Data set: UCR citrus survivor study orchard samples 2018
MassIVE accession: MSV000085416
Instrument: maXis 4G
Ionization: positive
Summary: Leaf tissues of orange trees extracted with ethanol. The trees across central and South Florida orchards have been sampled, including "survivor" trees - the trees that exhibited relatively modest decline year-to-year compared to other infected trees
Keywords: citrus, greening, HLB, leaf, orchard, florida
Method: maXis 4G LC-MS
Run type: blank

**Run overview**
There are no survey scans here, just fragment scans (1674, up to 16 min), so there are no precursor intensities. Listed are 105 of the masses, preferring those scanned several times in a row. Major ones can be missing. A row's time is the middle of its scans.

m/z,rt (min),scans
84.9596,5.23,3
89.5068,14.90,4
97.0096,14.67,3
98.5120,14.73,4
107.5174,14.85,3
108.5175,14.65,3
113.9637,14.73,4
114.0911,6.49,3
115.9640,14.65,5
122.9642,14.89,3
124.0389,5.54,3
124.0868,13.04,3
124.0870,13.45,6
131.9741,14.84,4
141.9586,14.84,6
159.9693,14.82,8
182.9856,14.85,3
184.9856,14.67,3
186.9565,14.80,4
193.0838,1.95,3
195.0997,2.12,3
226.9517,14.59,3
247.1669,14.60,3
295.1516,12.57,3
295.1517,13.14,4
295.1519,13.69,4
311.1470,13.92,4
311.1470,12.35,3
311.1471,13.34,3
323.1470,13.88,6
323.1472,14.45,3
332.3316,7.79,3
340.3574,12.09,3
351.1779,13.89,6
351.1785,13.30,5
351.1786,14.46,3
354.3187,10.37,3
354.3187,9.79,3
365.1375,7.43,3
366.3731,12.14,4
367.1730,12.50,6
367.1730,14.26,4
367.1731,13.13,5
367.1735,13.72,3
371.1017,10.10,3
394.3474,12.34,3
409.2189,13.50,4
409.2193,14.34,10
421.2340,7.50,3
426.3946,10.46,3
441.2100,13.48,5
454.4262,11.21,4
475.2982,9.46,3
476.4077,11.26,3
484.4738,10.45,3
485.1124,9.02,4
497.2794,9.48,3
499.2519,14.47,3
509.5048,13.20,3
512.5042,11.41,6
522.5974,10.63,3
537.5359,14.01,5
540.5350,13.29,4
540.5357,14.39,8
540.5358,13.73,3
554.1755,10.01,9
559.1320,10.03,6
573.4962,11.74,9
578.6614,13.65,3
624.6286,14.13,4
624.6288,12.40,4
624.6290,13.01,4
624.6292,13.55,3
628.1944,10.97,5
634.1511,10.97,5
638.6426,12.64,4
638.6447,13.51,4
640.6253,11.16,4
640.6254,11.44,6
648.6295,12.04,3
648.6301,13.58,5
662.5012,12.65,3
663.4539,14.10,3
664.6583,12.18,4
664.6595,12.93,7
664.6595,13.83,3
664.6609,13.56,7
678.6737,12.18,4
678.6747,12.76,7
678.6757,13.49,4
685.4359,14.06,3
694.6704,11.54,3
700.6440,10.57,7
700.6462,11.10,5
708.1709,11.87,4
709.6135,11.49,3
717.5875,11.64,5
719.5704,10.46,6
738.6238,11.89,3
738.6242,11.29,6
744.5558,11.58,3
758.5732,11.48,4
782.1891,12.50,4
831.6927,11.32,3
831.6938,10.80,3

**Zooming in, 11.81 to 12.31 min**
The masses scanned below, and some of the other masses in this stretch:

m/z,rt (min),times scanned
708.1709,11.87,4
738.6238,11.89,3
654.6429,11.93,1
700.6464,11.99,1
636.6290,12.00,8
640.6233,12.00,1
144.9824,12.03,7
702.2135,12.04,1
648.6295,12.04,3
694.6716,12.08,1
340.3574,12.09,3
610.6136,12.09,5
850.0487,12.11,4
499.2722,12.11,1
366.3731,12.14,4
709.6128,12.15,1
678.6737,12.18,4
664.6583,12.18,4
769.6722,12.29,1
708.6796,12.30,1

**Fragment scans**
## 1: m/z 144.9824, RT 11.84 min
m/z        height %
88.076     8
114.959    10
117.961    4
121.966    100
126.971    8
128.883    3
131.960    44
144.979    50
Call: Likely inorganic or metal-containing ion.

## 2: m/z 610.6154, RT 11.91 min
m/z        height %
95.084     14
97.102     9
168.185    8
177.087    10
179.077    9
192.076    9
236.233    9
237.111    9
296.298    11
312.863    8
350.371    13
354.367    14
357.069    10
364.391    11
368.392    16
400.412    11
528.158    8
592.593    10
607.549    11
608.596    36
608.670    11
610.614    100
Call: Small ions: 97.102 C7H13+.

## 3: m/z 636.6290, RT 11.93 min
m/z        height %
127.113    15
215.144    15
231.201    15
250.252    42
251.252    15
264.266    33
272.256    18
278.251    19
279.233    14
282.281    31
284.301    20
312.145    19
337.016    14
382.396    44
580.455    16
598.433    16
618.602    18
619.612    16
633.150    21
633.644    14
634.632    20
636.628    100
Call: Ion formula probably C41H82NO3+.

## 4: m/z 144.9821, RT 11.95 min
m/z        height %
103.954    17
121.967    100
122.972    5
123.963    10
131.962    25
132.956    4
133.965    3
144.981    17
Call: Likely inorganic or metal-containing ion.

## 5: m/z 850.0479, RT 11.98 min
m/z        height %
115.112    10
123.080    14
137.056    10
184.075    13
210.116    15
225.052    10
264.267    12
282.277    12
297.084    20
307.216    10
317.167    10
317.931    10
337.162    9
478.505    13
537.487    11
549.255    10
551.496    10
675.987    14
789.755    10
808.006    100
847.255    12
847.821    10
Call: Small ions: 115.112 C7H15O+.

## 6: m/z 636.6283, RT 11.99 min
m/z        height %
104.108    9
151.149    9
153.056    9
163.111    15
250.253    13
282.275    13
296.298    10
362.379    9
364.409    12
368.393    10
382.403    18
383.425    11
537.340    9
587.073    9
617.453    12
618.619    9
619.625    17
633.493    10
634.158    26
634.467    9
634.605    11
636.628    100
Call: Ion formula probably C41H82NO3+.

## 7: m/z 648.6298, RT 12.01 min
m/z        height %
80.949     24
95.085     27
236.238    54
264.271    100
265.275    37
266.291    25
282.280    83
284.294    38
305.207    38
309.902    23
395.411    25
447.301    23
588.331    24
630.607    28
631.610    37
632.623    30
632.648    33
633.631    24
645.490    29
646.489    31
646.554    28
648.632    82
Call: Ion formula probably C42H82NO3+.

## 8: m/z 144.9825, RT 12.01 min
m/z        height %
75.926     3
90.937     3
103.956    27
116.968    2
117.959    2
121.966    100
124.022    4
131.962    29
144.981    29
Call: Likely inorganic or metal-containing ion.

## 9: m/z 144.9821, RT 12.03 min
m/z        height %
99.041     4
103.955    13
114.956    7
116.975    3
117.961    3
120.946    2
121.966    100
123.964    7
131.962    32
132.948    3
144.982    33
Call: Likely inorganic or metal-containing ion.

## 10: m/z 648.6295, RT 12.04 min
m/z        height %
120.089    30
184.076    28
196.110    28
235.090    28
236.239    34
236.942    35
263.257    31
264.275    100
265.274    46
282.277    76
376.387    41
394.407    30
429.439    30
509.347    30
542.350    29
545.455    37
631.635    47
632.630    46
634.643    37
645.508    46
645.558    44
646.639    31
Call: Ion formula probably C42H82NO3+. Much of the strong signal is not assigned to this ion.

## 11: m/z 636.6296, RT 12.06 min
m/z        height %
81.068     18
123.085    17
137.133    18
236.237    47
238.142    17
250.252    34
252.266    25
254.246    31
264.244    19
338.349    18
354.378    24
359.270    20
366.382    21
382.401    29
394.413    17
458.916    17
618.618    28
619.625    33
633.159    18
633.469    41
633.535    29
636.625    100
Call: Composition C41H82NO3+; not identified further.

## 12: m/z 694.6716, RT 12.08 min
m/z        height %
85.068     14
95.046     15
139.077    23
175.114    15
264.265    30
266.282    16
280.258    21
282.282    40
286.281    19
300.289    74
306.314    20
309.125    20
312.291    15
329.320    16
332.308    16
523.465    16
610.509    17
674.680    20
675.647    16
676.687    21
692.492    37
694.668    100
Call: Ion formula probably C44H88NO4+. Much of the strong signal is not assigned to this ion.

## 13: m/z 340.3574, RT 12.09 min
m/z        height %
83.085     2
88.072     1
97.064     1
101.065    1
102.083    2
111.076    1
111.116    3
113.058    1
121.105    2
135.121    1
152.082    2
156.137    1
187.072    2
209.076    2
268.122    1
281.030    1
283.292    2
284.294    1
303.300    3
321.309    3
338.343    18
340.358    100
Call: Ion formula probably C22H46NO+.

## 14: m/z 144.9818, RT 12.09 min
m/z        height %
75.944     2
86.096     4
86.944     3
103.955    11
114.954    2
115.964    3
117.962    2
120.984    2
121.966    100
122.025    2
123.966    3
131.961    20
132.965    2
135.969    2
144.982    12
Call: Likely inorganic or metal-containing ion.

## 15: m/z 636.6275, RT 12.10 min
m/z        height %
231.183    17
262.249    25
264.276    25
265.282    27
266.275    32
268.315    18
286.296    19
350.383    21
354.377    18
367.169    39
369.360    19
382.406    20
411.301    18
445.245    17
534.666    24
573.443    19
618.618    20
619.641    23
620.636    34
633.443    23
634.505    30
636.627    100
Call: Ion formula probably C41H82NO3+. Much of the strong signal is not assigned to this ion.

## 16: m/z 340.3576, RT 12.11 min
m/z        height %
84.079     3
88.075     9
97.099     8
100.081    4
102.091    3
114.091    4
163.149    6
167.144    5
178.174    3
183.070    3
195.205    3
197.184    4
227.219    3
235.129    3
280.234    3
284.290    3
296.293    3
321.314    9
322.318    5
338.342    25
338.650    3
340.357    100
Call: Ion formula probably C22H46NO+.

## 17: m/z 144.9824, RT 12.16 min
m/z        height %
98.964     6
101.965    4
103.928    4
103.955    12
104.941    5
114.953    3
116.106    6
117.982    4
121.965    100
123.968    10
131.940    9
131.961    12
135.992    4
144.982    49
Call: Likely inorganic or metal-containing ion.

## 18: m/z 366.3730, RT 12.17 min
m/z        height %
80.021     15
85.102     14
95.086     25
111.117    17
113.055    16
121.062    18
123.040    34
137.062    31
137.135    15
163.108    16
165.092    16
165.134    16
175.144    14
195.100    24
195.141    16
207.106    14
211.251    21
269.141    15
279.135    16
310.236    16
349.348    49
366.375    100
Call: Composition C24H48NO+; not identified further. This scan alone may not settle the call. Much of the strong signal is not assigned to this ion.

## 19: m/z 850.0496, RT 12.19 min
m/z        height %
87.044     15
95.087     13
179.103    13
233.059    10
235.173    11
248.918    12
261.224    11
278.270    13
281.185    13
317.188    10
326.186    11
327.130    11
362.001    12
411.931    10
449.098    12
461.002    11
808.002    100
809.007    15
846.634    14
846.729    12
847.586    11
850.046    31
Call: Precursor loses C3H6 to 808.002. Small ions: 87.044 C4H7O2+.

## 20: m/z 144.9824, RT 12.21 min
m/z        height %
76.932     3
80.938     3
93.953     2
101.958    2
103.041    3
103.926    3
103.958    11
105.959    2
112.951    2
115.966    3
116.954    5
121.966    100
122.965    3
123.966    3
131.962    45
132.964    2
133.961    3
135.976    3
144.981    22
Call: Likely inorganic or metal-containing ion.

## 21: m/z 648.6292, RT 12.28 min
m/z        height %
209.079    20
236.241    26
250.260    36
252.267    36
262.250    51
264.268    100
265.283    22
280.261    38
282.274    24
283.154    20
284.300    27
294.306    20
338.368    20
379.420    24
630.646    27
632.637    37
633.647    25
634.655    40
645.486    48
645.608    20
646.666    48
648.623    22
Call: Ion formula probably C42H82NO3+. Much of the strong signal is not assigned to this ion.

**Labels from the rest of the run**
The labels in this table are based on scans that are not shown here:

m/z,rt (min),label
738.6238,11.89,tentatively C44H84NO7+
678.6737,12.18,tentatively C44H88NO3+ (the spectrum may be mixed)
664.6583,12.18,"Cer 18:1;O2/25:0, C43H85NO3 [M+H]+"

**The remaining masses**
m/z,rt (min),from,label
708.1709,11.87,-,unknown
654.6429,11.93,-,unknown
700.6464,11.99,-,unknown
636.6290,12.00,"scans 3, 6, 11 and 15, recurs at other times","tentatively C41H82NO3+ (perhaps background, or a peak's tail)"
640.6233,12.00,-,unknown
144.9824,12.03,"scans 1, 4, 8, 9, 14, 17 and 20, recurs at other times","probably an inorganic or metal-containing ion (perhaps background, or a peak's tail)"
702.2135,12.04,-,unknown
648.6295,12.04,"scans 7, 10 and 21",tentatively C42H82NO3+
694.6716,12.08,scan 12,tentatively C44H88NO4+ (the spectrum may be mixed)
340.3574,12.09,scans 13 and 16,tentatively C22H46NO+
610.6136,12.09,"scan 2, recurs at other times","unknown (perhaps background, or a peak's tail)"
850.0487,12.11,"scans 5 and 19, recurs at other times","unknown (perhaps background, or a peak's tail)"
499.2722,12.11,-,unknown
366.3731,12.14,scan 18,probably C24H48NO+ (the spectrum may be mixed)
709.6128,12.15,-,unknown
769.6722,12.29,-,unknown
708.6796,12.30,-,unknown